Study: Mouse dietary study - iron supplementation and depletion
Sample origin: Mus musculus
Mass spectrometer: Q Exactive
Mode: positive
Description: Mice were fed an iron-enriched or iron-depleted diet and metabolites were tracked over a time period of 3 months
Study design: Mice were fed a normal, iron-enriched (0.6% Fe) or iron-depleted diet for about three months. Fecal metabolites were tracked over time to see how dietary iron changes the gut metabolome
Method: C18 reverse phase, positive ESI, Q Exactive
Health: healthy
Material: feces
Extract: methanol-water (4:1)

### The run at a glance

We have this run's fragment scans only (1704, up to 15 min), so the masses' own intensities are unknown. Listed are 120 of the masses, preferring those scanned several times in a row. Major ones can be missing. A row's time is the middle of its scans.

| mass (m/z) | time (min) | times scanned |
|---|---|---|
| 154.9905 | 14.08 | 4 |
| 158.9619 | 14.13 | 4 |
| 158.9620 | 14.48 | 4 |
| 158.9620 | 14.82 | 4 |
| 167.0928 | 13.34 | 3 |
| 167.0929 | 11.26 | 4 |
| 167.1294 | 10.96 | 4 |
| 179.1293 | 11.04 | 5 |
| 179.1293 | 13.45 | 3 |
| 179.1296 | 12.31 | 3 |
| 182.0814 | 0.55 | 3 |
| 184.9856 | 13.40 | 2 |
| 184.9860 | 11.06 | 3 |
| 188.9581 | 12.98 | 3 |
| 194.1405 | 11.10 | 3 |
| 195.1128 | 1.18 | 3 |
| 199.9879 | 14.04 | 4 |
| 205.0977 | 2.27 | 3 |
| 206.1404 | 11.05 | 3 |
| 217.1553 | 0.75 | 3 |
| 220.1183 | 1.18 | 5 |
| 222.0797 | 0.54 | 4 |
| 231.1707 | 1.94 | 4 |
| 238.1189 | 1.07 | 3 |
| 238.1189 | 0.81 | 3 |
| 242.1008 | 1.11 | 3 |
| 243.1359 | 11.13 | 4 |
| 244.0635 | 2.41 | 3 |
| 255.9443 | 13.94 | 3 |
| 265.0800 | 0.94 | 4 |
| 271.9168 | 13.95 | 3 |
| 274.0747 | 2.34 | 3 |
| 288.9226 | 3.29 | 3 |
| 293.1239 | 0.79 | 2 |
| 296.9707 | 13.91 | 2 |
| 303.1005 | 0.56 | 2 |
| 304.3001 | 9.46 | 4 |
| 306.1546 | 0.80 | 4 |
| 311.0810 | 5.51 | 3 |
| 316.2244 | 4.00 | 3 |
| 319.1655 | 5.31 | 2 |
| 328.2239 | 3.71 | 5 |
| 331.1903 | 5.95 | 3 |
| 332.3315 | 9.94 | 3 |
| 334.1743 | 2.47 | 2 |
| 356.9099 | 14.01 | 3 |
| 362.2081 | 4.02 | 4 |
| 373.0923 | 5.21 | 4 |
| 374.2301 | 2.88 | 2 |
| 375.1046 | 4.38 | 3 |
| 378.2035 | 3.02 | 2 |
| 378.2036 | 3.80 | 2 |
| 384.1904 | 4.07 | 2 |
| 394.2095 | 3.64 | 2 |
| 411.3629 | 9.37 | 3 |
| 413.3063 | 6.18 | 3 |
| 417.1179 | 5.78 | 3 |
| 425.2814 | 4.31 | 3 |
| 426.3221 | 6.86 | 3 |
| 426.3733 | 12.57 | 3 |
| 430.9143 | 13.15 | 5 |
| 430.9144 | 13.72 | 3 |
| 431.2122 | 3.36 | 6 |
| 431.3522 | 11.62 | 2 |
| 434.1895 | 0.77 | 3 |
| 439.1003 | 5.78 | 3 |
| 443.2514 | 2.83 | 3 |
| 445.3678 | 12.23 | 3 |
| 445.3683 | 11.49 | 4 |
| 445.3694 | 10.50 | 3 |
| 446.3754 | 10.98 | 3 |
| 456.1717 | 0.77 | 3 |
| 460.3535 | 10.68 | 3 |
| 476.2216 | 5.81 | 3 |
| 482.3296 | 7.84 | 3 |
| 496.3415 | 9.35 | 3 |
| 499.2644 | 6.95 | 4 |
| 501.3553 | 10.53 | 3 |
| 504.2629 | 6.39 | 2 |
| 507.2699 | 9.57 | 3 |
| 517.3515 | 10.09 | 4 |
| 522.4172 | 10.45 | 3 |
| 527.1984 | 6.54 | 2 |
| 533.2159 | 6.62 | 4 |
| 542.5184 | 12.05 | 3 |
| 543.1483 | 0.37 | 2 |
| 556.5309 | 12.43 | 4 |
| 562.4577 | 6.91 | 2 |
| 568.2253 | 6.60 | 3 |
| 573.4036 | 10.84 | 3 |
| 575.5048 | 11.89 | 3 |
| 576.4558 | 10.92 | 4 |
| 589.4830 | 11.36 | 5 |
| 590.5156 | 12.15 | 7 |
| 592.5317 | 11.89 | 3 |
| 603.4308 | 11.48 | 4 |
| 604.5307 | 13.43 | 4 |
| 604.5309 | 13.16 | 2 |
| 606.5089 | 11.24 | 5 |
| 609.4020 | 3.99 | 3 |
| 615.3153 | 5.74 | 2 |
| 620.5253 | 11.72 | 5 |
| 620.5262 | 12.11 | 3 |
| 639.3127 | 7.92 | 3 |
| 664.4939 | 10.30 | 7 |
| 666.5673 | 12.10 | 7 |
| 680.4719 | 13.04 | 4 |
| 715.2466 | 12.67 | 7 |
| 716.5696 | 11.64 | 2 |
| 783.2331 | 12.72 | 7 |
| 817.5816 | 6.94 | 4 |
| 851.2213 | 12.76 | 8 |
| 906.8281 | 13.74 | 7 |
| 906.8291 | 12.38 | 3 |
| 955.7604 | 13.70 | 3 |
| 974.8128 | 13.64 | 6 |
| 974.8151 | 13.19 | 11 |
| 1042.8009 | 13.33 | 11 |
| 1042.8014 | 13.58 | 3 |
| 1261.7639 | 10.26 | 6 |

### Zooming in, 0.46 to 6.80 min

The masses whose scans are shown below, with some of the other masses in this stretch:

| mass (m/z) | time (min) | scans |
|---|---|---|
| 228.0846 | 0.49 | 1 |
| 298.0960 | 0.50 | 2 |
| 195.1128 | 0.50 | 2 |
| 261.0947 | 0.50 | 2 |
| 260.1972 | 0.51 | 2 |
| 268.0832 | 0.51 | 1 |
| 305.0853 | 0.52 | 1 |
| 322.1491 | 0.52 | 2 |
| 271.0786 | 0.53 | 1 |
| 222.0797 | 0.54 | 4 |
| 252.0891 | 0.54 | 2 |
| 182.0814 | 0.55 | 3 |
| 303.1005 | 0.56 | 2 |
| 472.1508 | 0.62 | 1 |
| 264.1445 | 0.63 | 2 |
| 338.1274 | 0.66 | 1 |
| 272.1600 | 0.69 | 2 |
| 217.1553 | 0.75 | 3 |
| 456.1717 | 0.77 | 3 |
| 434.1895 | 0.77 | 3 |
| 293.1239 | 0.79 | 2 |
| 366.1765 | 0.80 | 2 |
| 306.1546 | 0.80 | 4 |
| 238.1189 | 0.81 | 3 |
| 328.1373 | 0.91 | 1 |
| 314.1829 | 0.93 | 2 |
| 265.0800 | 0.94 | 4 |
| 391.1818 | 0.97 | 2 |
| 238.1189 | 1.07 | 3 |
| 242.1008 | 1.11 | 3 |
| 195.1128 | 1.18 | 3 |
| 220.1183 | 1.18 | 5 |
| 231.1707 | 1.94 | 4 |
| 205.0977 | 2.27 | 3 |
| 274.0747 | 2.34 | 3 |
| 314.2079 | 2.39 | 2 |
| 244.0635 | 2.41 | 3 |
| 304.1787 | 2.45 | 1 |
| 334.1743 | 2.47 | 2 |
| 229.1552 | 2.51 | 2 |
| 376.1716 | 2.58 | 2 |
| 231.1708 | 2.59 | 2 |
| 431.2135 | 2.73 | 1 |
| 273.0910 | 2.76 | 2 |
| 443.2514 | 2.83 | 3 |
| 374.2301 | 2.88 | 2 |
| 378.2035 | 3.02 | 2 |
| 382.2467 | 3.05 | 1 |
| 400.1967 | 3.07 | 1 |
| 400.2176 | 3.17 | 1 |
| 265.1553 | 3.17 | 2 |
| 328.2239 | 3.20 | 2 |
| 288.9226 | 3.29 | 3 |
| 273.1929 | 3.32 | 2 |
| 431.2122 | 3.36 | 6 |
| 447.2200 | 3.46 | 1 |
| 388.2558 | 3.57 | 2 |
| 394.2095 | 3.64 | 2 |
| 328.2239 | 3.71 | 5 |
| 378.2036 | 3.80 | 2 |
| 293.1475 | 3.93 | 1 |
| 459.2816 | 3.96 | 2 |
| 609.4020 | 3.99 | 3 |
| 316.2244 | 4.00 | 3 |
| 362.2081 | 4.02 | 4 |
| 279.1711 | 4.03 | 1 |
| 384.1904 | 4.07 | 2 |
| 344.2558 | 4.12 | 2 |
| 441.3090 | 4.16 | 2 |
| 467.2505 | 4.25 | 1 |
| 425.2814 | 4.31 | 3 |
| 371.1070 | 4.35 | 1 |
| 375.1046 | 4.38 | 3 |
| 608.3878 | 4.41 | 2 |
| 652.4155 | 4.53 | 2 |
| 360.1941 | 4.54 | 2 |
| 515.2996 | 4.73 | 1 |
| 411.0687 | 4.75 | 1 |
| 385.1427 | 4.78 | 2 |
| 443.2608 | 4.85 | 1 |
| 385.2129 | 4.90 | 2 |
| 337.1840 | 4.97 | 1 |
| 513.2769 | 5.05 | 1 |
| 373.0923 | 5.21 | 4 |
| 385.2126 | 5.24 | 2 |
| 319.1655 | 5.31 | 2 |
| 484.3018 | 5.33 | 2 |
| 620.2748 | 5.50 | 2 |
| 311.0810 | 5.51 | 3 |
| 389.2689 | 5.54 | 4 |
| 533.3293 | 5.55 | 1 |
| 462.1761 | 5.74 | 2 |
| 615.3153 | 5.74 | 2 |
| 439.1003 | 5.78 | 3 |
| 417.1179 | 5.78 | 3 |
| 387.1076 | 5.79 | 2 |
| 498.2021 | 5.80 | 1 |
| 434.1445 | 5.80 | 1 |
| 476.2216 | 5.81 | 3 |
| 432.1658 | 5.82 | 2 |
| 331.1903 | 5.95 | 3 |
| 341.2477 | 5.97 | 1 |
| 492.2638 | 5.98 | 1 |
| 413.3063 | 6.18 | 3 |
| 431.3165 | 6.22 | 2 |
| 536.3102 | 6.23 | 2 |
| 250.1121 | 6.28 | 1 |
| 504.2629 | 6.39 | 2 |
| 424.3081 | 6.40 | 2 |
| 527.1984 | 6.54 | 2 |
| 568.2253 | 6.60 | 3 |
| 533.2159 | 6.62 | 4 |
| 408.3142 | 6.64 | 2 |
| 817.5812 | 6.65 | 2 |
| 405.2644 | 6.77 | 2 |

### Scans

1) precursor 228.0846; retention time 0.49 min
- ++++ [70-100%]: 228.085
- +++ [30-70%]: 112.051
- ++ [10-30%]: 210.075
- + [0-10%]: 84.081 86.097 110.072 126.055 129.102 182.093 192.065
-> C8H15NNaO5+; most likely C8H15NO5 as [M+Na]+. No structure assigned.

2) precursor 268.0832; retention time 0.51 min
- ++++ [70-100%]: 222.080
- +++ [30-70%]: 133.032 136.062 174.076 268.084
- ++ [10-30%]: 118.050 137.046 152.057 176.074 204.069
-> Fragments with one fitting formula: 136.062 C5H6N5+, 118.050 C4H8NO3+. Possible markers: 136.062 (protonated adenine).

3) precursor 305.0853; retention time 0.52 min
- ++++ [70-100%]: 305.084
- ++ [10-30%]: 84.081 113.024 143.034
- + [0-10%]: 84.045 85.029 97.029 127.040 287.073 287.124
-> Fragments with one fitting formula: 127.040 C6H7O3+, 113.024 C5H5O3+, 97.029 C5H5O2+, 85.029 C4H5O2+, 84.081 C5H10N+, 84.045 C4H6NO+. Possible markers: 84.081 (lysine or pipecolate immonium), 84.045 (glutamate or glutamine fragment).

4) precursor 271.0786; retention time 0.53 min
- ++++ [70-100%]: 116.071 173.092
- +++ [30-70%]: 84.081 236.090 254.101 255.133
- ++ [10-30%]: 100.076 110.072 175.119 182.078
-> Fragments with one fitting formula: 116.071 C5H10NO2+, 100.076 C5H10NO+.

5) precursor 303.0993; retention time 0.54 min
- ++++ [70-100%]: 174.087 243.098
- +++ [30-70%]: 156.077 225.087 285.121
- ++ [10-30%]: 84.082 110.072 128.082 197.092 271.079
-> Fragments with one fitting formula: 110.072 C5H8N3+, 84.082 C5H10N+. Possible markers: 110.072 (histidine immonium), 84.082 (lysine or pipecolate immonium).

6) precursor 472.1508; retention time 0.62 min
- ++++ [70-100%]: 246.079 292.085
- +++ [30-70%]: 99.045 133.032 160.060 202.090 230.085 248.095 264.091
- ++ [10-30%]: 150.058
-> Fragments with one fitting formula: 99.045 C5H7O2+.

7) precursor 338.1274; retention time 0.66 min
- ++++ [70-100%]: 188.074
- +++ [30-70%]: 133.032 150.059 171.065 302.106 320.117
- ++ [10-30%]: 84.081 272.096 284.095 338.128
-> Best ion formula, uncertain: C13H24NO7S+.
Peaks:
- 338.128 precursor
- 320.117 C13H22NO6S+
- 302.106 C13H20NO5S+
- 284.095 C13H18NO4S+
- 272.096 C12H18NO4S+
- 188.074 C8H14NO2S+
- 171.065 C8H11O4+
- 150.059 C5H12NO2S+
- 133.032 C5H9O2S+
- 84.081 C5H10N+

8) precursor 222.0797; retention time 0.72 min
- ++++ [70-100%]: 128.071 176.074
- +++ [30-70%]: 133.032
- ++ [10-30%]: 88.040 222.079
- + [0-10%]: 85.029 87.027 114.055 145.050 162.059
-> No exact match. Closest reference: a known compound, CCNC(CCSC)C(=O)O ([M+H]+ 178.0896), shifted by +43.9898 (+CO2). So [M+H]+ of C8H15NO4S. The link is tentative.
Peaks:
- 222.079 precursor
- 176.074 C7H14NO2S+
- 162.059 C6H12NO2S+
- 133.032 C5H9O2S+
- 128.071 C6H10NO2+
- 87.027 C4H7S+
- 85.029 C4H5O2+

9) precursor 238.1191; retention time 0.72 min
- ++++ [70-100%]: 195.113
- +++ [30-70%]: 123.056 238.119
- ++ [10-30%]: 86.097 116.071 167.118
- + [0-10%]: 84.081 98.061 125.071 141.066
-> C11H16N3O3+; most likely C11H15N3O3 as [M+H]+. No structure assigned. Class: Carboxylic acids and derivatives.
Candidates for C11H15N3O3 [M+H]+, with the chance of each:
- O=C(O)C1CCCN1C(=O)CCc1c[nH]cn1 (in silico) 0.20
- other 0.80
Peaks:
- 238.119 precursor
- 195.113 C10H15N2O2+
- 167.118 C9H15N2O+
- 141.066 C6H9N2O2+
- 125.071 C6H9N2O+
- 123.056 C6H7N2O+
- 116.071 C5H10NO2+
- 98.061 C5H8NO+
- 86.097 C5H12N+
- 84.081 C5H10N+

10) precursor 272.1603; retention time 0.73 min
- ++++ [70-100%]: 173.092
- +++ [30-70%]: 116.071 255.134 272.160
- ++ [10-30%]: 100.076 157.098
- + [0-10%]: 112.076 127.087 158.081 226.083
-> C12H22N3O4+; most likely C12H21N3O4 as [M+H]+. No structure assigned. Class: Carboxylic acids and derivatives.
Peaks:
- 272.160 precursor
- 255.134 C12H19N2O4+
- 173.092 C7H13N2O3+
- 158.081 C7H12NO3+
- 157.098 C7H13N2O2+
- 127.087 C6H11N2O+
- 116.071 C5H10NO2+
- 112.076 C6H10NO+
- 100.076 C5H10NO+

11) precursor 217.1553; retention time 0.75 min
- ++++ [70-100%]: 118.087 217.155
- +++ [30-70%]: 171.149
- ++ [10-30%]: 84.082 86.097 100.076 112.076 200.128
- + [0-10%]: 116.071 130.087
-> C10H21N2O3+; most likely C10H20N2O3 as [M+H]+. No structure assigned. Class: Carboxylic acids and derivatives.
Peaks:
- 217.155 precursor
- 200.128 C10H18NO3+
- 171.149 C9H19N2O+
- 130.087 C6H12NO2+
- 118.087 C5H12NO2+
- 116.071 C5H10NO2+
- 112.076 C6H10NO+
- 100.076 C5H10NO+
- 86.097 C5H12N+
- 84.082 C5H10N+

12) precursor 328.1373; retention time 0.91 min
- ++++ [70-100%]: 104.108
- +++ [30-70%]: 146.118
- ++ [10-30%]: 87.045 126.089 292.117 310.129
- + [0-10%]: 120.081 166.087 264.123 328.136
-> Best ion formula, uncertain: C13H23NNaO7+. This ion alone may not settle the call.
Peaks:
- 328.136 precursor
- 166.087 C9H12NO2+
- 146.118 C7H16NO2+
- 126.089 C5H13NNaO+
- 120.081 C8H10N+
- 104.108 C5H14NO+
- 87.045 C4H7O2+

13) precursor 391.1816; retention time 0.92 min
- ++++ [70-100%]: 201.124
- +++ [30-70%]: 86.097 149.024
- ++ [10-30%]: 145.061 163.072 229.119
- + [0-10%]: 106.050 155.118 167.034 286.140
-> C15H27N4O8+; most likely C15H26N4O8 as [M+H]+. No structure assigned.
Candidates for C15H26N4O8 [M+H]+, with the chance of each:
- CCC(C)C(NC(=O)C(N)CC(=O)O)C(=O)NCC(=O)NC(CO)C(=O)O (in silico) 0.07
- CC(C)CC(NC(=O)C(N)CC(=O)O)C(=O)NCC(=O)NC(CO)C(=O)O (in silico) 0.03
- other 0.90
Peaks:
- 286.140 C12H20N3O5+
- 229.119 C10H17N2O4+
- 201.124 C9H17N2O3+
- 167.034 C8H7O4+
- 163.072 C5H11N2O4+
- 155.118 C8H15N2O+
- 149.024 C8H5O3+
- 145.061 C5H9N2O3+
- 106.050 C3H8NO3+
- 86.097 C5H12N+

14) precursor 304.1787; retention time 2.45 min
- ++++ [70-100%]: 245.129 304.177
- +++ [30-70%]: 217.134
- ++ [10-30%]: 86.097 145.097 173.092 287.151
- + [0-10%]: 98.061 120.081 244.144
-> Best ion formula, uncertain: C15H22N5O2+.
Candidates for C15H21N5O2 [M+H]+, with the chance of each:
- N=C(N)NCCCC1NC(=O)C(Cc2ccccc2)NC1=O 0.17
- other 0.83
Peaks:
- 304.177 precursor
- 287.151 C15H19N4O2+
- 245.129 C14H17N2O2+
- 244.144 C14H18N3O+
- 217.134 C13H17N2O+
- 145.097 C6H13N2O2+
- 120.081 C8H10N+
- 98.061 C5H8NO+
- 86.097 C5H12N+

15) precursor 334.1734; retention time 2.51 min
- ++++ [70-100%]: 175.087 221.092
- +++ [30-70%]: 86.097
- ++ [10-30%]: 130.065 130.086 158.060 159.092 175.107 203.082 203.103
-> Fragments with one fitting formula: 130.065 C9H8N+, 86.097 C5H12N+. Possible markers: 86.097 (leucine or isoleucine immonium).

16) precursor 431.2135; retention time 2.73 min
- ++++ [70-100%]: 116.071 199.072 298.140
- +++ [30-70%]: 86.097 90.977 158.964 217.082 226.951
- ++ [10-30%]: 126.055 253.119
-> Best ion formula, uncertain: C18H31N4O8+. This spectrum alone may not be enough to confirm it.
Peaks:
- 298.140 C13H20N3O5+
- 253.119 C12H17N2O4+
- 217.082 C8H13N2O5+
- 199.072 C8H11N2O4+
- 126.055 C6H8NO2+
- 116.071 C5H10NO2+
- 86.097 C5H12N+

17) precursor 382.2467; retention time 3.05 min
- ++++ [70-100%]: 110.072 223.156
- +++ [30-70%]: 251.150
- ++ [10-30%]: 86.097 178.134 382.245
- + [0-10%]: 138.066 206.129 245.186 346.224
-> C18H32N5O4+; most likely C18H31N5O4 as [M+H]+. No structure assigned. Class: Polypeptides.
Candidates for C18H31N5O4 [M+H]+, with the chance of each:
- CC(C)CC(N)C(=O)NC(Cc1cnc[nH]1)C(=O)NC(CC(C)C)C(=O)O 0.15
- CCC(C)C(NC(=O)C(Cc1cnc[nH]1)NC(=O)C(N)CC(C)C)C(=O)O 0.09
- CCC(C)C(N)C(=O)NC(Cc1cnc[nH]1)C(=O)NC(CC(C)C)C(=O)O 0.05
- CCC(C)C(N)C(=O)NC(Cc1cnc[nH]1)C(=O)NC(C(=O)O)C(C)CC 0.04
- other 0.67
Peaks:
- 382.245 precursor
- 346.224 C18H28N5O2+
- 251.150 C12H19N4O2+
- 223.156 C11H19N4O+
- 206.129 C11H16N3O+
- 178.134 C10H16N3+
- 138.066 C6H8N3O+
- 110.072 C5H8N3+
- 86.097 C5H12N+

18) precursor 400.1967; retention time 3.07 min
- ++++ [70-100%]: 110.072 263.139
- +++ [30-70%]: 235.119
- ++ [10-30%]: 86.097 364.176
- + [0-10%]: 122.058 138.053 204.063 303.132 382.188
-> Losses from the precursor: 2 H2O to 364.176. Fragments with one fitting formula: 86.097 C5H12N+. Possible markers: 86.097 (leucine or isoleucine immonium).

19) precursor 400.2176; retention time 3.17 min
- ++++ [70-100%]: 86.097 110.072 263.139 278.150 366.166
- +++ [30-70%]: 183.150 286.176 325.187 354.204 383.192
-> Losses from the precursor: NH3 to 383.192. Fragments with one fitting formula: 86.097 C5H12N+. Possible markers: 86.097 (leucine or isoleucine immonium).

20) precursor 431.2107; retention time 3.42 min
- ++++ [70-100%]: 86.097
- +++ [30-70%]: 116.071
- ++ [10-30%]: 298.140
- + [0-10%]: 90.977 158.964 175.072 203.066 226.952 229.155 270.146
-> Fragments with one fitting formula: 116.071 C5H10NO2+, 86.097 C5H12N+. Possible markers: 86.097 (leucine or isoleucine immonium).

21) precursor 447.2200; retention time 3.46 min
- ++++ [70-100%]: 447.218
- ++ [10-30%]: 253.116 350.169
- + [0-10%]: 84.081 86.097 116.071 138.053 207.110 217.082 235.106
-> Fragments with one fitting formula: 116.071 C5H10NO2+, 86.097 C5H12N+, 84.081 C5H10N+. Possible markers: 86.097 (leucine or isoleucine immonium).

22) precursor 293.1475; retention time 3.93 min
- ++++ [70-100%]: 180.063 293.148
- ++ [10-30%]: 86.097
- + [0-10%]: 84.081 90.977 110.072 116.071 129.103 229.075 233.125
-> C13H22N2NaO4+; most likely C13H22N2O4 as [M+Na]+. No structure assigned. Class: Carboxylic acids and derivatives. This ion alone may not settle the call.
Peaks:
- 293.148 precursor
- 180.063 C7H11NNaO3+
- 86.097 C5H12N+

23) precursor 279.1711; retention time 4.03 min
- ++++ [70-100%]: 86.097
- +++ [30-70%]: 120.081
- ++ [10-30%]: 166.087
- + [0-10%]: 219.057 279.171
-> Tentatively H-Leu-Phe-OH, CC(C)CC(N)C(=O)NC(Cc1ccccc1)C(=O)O or a related isomer (C15H22N2O3, [M+H]+). Class: Carboxylic acids and derivatives.
Peaks:
- 279.171 precursor
- 166.087 C9H12NO2+
- 120.081 C8H10N+
- 86.097 C5H12N+

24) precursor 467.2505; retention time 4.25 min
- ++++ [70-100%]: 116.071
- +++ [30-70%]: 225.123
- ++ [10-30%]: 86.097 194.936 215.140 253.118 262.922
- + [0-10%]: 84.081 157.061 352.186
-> Best ion formula, uncertain: C22H35N4O7+.
Peaks:
- 352.186 C17H26N3O5+
- 225.123 C11H17N2O3+
- 215.140 C10H19N2O3+
- 157.061 C6H9N2O3+
- 116.071 C5H10NO2+
- 86.097 C5H12N+
- 84.081 C5H10N+

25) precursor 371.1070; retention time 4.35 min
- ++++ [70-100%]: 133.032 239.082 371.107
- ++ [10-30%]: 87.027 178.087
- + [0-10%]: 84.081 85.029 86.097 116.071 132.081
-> Ranked ion formulas (unconfirmed): C19H19N2O4S+ 0.57. Top candidate: [M+H]+ of C19H18N2O4S. Assuming C19H19N2O4S+: assigned product ions: 239.082 C14H11N2O2+, 178.087 C10H12NO2+, 133.032 C5H9O2S+, 132.081 C9H10N+, 87.027 C4H7S+, 86.097 C5H12N+.

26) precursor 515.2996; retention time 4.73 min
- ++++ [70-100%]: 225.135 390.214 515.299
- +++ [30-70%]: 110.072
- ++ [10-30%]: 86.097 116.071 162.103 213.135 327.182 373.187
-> Fragments with one fitting formula: 162.103 C9H12N3+, 116.071 C5H10NO2+, 86.097 C5H12N+.

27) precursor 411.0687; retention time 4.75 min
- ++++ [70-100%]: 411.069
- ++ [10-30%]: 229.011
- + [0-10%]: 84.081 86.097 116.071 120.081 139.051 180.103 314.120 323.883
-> Ranked ion formulas (unconfirmed): C17H19N2O6S2+ 0.60. Top candidate: [M+H]+ of C17H18N2O6S2. Assuming C17H19N2O6S2+: fragment formulas: 180.103 C10H14NO2+, 139.051 C6H7N2O2+, 120.081 C8H10N+, 116.071 C5H10NO2+, 86.097 C5H12N+, 84.081 C5H10N+.

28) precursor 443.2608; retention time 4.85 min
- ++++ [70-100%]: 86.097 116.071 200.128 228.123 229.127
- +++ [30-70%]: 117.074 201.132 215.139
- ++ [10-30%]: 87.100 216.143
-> C21H36N3O7+; most likely C21H35N3O7 as [M+H]+. No structure assigned. What was isolated is the M+1 isotope of that ion.

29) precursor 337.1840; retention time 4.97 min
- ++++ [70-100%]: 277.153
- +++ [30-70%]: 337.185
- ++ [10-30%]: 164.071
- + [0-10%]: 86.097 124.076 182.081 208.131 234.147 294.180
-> Ranked ion formulas (unconfirmed): C14H26N4NaO4+ 0.09.

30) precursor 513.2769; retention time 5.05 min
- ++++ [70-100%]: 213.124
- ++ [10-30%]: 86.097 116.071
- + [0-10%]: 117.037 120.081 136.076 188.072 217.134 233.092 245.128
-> Fragments with one fitting formula: 116.071 C5H10NO2+, 86.097 C5H12N+. Possible markers: 86.097 (leucine or isoleucine immonium).

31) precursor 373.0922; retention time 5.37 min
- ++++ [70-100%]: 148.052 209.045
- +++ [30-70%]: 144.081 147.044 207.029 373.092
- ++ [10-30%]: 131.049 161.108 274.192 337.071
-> Losses from the precursor: 2 H2O to 337.071. Fragments with one fitting formula: 161.108 C10H13N2+, 144.081 C10H10N+. Ranked ion formulas (unconfirmed): C11H21N2O10S+ 0.35.

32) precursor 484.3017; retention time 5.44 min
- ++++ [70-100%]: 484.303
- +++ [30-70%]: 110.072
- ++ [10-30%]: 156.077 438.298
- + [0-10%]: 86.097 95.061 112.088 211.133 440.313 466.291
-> C24H42N3O7+; most likely C24H41N3O7 as [M+H]+. No structure assigned. A better scan would help confirm this.
Peaks:
- 484.303 precursor
- 466.291 C24H40N3O6+
- 440.313 C23H42N3O5+
- 438.298 C23H40N3O5+
- 211.133 C12H19O3+
- 156.077 C6H10N3O2+
- 112.088 C5H10N3+
- 110.072 C5H8N3+
- 95.061 C5H7N2+
- 86.097 C5H12N+

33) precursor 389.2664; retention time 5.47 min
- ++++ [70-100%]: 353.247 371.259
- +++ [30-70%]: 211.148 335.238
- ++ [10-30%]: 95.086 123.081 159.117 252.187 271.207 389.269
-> C24H37O4+; most likely C24H40O6 as [M+H-2H2O]+. No structure assigned.
Candidates, with the chance of each:
- 3beta,7alpha,12alpha-Trihydroxychol-5-en-24-oic Acid, CC(CCC(=O)O)C1CCC2C3C(O)C=C4CC(O)CCC4(C)C3CC(O)C12C as [M+H-H2O]+ 0.11
- CC(CCC(=O)O)C1CCC2C3C(O)C(O)C4CC(O)CCC4(C)C3CC(O)C12C as [M+H-2H2O]+ 0.05
- CC(CCC(=O)O)C1CCC2C3C(=O)C(O)C4CC(O)CCC4(C)C3CCC12C as [M+H-H2O]+ 0.04
- other 0.80
Peaks:
- 389.269 precursor
- 371.259 C24H35O3+
- 353.247 C24H33O2+
- 335.238 C24H31O+
- 271.207 C19H27O+
- 252.187 C19H24+•
- 211.148 C16H19+
- 159.117 C12H15+
- 123.081 C8H11O+
- 95.086 C7H11+

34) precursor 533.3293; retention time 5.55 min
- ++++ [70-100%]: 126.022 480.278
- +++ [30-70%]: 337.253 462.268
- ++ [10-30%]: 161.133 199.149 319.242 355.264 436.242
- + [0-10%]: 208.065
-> [M+NH4]+ of C26H45NO7S; best candidate, uncertain: taurohyocholic acid, CC(CCC(=O)NCCS(=O)(=O)O)C1CCC2C3C(O)C(O)C4CC(O)CCC4(C)C3CCC12C. Class: Steroids and steroid derivatives.
Candidates for C26H45NO7S [M+NH4]+, with the chance of each:
- taurohyocholic acid, CC(CCC(=O)NCCS(=O)(=O)O)C1CCC2C3C(O)C(O)C4CC(O)CCC4(C)C3CCC12C 0.66
- CC(CCC(=O)NCCS(=O)(=O)O)C1CCC2C3(O)CCC4CC(O)CCC4(C)C3CC(O)C12C 0.05
- other 0.29
Peaks:
- 480.278 C26H42NO5S+
- 462.268 C26H40NO4S+
- 436.242 C23H36N2O4S+•
- 355.264 C24H35O2+
- 208.065 C7H14NO4S+
- 199.149 C15H19+
- 161.133 C12H17+
- 126.022 C2H8NO3S+

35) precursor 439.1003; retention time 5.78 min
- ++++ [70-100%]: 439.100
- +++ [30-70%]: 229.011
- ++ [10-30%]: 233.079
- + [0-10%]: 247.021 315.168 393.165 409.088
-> Tentatively Cleomiscosin C, COc1cc(C2Oc3c(OC)cc4ccc(=O)oc4c3OC2CO)cc(OC)c1O or a related isomer (C21H20O9, [M+Na]+). Class: Coumarinolignans.
Candidates for C21H20O9 [M+Na]+, with the chance of each:
- Cleomiscosin C, COc1cc(C2Oc3c(OC)cc4ccc(=O)oc4c3OC2CO)cc(OC)c1O 0.18
- Aleuritin, COc1cc(C2Oc3c(OC)cc4oc(=O)ccc4c3OC2CO)cc(OC)c1O 0.12
- Clemiscosin D, COc1cc(C2Oc3c(c(OC)cc4ccc(=O)oc34)OC2CO)cc(OC)c1O 0.06
- other 0.64
Peaks:
- 439.100 precursor
- 233.079 C11H14NaO4+
- 229.011 C10H6NaO5+

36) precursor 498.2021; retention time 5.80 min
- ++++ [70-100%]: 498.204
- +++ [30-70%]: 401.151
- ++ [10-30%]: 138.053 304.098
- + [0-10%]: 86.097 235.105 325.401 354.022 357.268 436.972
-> Best ion formula, uncertain: C24H33N3NaO5S+.
Peaks:
- 498.204 precursor
- 401.151 C19H26N2NaO4S+
- 235.105 C10H16N2NaO3+
- 138.053 C5H9NNaO2+
- 86.097 C5H12N+

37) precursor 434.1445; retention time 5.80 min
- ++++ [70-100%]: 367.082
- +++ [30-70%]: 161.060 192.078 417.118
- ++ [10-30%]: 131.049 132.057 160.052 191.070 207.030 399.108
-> Appears at about the same time as scan 35, and together they fit one molecule, C21H20O9, as [M+Na]+ there and [M+NH4]+ here. Tentatively Cleomiscosin C, COc1cc(C2Oc3c(OC)cc4ccc(=O)oc4c3OC2CO)cc(OC)c1O or a related isomer (C21H20O9, [M+NH4]+). Class: Coumarinolignans.
Candidates for C21H20O9 [M+NH4]+, with the chance of each:
- Cleomiscosin C, COc1cc(C2Oc3c(OC)cc4ccc(=O)oc4c3OC2CO)cc(OC)c1O 0.12
- other 0.88
Peaks:
- 417.118 C21H21O9+
- 399.108 C21H19O8+
- 367.082 C20H15O7+
- 207.030 C10H7O5+
- 192.078 C11H12O3+•
- 191.070 C11H11O3+
- 161.060 C10H9O2+
- 160.052 C10H8O2+•
- 132.057 C9H8O+•
- 131.049 C9H7O+

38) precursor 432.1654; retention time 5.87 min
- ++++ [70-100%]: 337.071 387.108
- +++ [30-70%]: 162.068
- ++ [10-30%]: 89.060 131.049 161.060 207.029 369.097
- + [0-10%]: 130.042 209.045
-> The ion is C22H26NO8+. A better scan would help confirm this.
Peaks:
- 387.108 C20H19O8+
- 369.097 C20H17O7+
- 337.071 C19H13O6+
- 209.045 C10H9O5+
- 207.029 C10H7O5+
- 162.068 C10H10O2+•
- 161.060 C10H9O2+
- 131.049 C9H7O+
- 89.060 C4H9O2+

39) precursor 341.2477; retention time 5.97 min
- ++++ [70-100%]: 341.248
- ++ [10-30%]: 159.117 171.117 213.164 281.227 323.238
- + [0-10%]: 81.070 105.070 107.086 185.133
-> Losses from the precursor: H2O to 323.238, C2H4O2 to 281.227. Fragments with one fitting formula: 171.117 C13H15+, 159.117 C12H15+, 107.086 C8H11+, 105.070 C8H9+, 81.070 C6H9+.

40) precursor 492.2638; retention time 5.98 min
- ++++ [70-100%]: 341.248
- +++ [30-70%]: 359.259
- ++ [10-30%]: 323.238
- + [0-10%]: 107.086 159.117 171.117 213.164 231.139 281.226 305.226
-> C23H42NO8S+; most likely C23H38O8S as [M+NH4]+. No structure assigned.

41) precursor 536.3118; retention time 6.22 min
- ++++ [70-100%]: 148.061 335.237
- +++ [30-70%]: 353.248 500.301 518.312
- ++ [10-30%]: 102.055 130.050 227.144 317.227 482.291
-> Fragments with one fitting formula: 130.050 C5H8NO3+, 102.055 C4H8NO2+.

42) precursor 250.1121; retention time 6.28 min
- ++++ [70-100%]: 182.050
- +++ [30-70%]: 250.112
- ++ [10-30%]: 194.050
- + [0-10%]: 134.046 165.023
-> [M+H]+ of C11H15N5S; best candidate, uncertain: N-(3-methylbut-2-enyl)-2-methylsulfanyl-7H-purin-6-amine, CSc1nc(NCC=C(C)C)c2[nH]cnc2n1.
Candidates for C11H15N5S [M+H]+, with the chance of each:
- N-(3-methylbut-2-enyl)-2-methylsulfanyl-7H-purin-6-amine, CSc1nc(NCC=C(C)C)c2[nH]cnc2n1 0.61
- other 0.39
Peaks:
- 250.112 precursor
- 194.050 C7H8N5S+
- 182.050 C6H8N5S+
- 134.046 C5H4N5+

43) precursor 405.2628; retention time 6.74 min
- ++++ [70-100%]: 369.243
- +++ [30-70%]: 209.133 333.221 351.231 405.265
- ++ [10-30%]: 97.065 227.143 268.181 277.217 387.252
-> Tentatively 7alpha,12alpha-dihydroxy-3-oxochol-4-en-24-oate, CC(CCC(=O)O)C1CCC2C3C(O)CC4=CC(=O)CCC4(C)C3CC(O)C12C or a related isomer (C24H36O5, [M+H]+). Class: Steroids and steroid derivatives.
Candidates for C24H36O5 [M+H]+, with the chance of each:
- 7alpha,12alpha-dihydroxy-3-oxochol-4-en-24-oate, CC(CCC(=O)O)C1CCC2C3C(O)CC4=CC(=O)CCC4(C)C3CC(O)C12C 0.36
- 3alpha,12alpha-Dihydroxy-6-oxo-5beta-chol-7-en-24-oic Acid, CC(CCC(=O)O)C1CCC2C3=CC(=O)C4CC(O)CCC4(C)C3CC(O)C21C 0.12
- other 0.52
Peaks:
- 405.265 precursor
- 387.252 C24H35O4+
- 369.243 C24H33O3+
- 351.231 C24H31O2+
- 333.221 C24H29O+
- 277.217 C18H29O2+
- 227.143 C16H19O+
- 209.133 C16H17+
- 97.065 C6H9O+

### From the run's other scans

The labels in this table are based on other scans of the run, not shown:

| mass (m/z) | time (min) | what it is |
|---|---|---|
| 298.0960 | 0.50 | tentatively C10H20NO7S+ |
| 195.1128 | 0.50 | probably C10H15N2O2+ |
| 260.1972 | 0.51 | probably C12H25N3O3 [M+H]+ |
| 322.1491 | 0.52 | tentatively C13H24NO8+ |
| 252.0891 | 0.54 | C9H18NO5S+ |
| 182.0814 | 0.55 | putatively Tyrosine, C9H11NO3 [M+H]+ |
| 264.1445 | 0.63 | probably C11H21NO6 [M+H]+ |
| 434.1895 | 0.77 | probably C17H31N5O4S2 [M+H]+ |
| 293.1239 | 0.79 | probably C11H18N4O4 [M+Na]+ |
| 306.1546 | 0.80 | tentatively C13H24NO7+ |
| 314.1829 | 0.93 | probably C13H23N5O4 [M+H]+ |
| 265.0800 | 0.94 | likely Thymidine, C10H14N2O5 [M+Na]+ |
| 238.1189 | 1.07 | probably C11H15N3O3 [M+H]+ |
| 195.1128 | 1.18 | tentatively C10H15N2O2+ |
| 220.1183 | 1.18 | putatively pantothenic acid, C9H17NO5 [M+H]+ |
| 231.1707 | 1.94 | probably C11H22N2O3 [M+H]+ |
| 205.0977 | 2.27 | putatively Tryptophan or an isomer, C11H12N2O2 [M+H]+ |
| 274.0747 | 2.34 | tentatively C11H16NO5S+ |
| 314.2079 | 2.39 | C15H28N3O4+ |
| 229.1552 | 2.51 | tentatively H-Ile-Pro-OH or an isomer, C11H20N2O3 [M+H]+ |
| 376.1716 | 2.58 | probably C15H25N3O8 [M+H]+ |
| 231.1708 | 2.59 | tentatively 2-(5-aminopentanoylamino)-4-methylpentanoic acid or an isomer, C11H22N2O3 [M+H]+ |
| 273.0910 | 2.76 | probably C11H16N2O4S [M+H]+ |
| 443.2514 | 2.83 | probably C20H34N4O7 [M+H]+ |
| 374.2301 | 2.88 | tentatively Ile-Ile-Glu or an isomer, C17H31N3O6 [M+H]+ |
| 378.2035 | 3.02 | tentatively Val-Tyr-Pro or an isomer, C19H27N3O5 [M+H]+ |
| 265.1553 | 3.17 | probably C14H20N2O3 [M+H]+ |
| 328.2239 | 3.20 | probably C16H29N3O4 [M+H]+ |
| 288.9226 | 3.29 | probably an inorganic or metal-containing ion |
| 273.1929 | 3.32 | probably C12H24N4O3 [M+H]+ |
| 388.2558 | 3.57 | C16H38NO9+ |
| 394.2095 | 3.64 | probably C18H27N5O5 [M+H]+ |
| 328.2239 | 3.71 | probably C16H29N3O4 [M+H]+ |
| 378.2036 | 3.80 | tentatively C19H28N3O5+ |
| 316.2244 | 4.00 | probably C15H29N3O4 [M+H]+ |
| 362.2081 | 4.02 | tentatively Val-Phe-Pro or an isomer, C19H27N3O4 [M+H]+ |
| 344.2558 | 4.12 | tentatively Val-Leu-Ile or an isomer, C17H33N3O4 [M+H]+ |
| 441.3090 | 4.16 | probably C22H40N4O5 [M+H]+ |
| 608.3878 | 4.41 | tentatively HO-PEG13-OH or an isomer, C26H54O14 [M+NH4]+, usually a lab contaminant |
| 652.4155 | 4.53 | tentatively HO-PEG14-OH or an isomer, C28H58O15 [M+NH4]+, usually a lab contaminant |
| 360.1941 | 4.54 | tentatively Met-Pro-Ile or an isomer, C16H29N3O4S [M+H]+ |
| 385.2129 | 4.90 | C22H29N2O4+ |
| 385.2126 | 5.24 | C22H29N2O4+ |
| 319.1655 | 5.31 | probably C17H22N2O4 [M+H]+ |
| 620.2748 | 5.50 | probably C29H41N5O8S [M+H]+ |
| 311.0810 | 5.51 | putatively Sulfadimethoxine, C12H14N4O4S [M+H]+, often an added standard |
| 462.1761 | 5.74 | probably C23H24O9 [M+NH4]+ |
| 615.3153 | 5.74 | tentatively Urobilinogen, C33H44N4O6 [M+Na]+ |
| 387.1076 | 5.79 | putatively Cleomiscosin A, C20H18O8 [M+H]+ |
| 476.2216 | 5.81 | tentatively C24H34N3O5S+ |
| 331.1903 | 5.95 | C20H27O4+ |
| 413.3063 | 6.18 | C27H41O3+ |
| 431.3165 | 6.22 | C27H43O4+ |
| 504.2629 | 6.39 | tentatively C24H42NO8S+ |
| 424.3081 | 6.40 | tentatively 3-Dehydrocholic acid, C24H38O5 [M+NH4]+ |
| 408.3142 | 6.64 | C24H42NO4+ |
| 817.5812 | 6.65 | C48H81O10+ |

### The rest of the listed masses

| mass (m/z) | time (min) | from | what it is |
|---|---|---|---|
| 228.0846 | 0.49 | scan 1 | probably C8H15NO5 [M+Na]+ |
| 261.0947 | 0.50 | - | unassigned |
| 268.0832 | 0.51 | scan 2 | unassigned |
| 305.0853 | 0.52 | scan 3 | unassigned |
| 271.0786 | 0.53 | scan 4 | unassigned |
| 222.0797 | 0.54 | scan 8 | probably C8H15NO4S [M+H]+ |
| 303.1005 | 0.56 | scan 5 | unassigned |
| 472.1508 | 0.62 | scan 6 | unassigned |
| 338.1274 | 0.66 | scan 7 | tentatively C13H24NO7S+ |
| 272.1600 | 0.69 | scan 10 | probably C12H21N3O4 [M+H]+ |
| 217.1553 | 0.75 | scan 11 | probably C10H20N2O3 [M+H]+ |
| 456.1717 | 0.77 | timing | probably [M+Na]+ of the molecule that gives 434.1895 (C17H31N5O4S2) |
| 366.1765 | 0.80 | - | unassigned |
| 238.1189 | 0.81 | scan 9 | probably C11H15N3O3 [M+H]+ |
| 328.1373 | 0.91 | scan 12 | tentatively C13H23NNaO7+ |
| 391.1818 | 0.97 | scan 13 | probably C15H26N4O8 [M+H]+ |
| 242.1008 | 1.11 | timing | probably [M+Na]+ of the molecule that gives 220.1183 (putatively pantothenic acid) |
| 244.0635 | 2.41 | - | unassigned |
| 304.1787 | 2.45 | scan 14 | tentatively C15H22N5O2+ |
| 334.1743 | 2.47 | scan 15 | unassigned |
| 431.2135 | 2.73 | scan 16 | tentatively C18H31N4O8+ |
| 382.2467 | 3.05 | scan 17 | probably C18H31N5O4 [M+H]+ |
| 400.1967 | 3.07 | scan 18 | unassigned |
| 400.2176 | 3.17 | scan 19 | unassigned |
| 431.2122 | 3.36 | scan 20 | unassigned |
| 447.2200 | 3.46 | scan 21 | unassigned |
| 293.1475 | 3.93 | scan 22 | probably C13H22N2O4 [M+Na]+ |
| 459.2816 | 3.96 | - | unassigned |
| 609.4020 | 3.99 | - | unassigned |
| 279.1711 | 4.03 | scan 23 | tentatively H-Leu-Phe-OH or an isomer, C15H22N2O3 [M+H]+ |
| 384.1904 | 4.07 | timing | probably [M+Na]+ of the molecule that gives 362.2081 (tentatively Val-Phe-Pro or an isomer) |
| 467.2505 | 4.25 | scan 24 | tentatively C22H35N4O7+ |
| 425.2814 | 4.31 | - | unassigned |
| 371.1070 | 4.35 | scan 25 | unassigned |
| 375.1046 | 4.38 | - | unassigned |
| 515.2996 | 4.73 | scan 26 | unassigned |
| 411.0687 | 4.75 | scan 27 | unassigned |
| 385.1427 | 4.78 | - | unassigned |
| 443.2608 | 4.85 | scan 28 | perhaps an isotope peak of C21H36N3O7+ |
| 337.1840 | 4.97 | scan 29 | unassigned |
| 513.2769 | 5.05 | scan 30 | unassigned |
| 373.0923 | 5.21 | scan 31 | unassigned |
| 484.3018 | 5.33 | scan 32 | probably C24H41N3O7 [M+H]+ |
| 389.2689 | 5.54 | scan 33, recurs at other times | probably C24H40O6 [M+H-2H2O]+ (perhaps background, or a peak's tail) |
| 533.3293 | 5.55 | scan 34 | tentatively taurohyocholic acid, C26H45NO7S [M+NH4]+ |
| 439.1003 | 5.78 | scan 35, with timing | probably [M+Na]+ of the molecule that gives 434.1445 (tentatively Cleomiscosin C or an isomer) |
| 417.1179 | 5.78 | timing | probably [M+H]+ of the molecule that gives 434.1445 (tentatively Cleomiscosin C or an isomer) |
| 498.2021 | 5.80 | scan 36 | tentatively C24H33N3NaO5S+ |
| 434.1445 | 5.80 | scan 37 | tentatively Cleomiscosin C or an isomer, C21H20O9 [M+NH4]+ |
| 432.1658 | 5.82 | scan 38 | probably C22H26NO8+ |
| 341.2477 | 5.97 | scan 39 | unassigned |
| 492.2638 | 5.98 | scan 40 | probably C23H38O8S [M+NH4]+ |
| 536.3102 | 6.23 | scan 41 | unassigned |
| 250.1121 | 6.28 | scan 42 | tentatively N-(3-methylbut-2-enyl)-2-methylsulfanyl-7H-purin-6-amine, C11H15N5S [M+H]+ |
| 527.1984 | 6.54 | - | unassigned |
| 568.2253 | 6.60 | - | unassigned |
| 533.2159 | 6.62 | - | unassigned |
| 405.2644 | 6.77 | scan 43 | tentatively 7alpha,12alpha-dihydroxy-3-oxochol-4-en-24-oate or an isomer, C24H36O5 [M+H]+ |

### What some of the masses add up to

- At 0.77 min, 2 masses probably come from one molecule, C17H31N5O4S2: 434.1895 [M+H]+ and 456.1717 [M+Na]+.
- At 1.18 min, 2 masses probably come from one molecule, putatively pantothenic acid (C9H17NO5): 220.1183 [M+H]+ and 242.1008 [M+Na]+.
- At 4.02 min, 2 masses probably come from one molecule, tentatively Val-Phe-Pro or an isomer (C19H27N3O4): 362.2081 [M+H]+ and 384.1904 [M+Na]+.
- At 5.80 min, 3 masses probably come from one molecule, tentatively Cleomiscosin C or an isomer (C21H20O9): 434.1445 [M+NH4]+, 417.1179 [M+H]+ and 439.1003 [M+Na]+.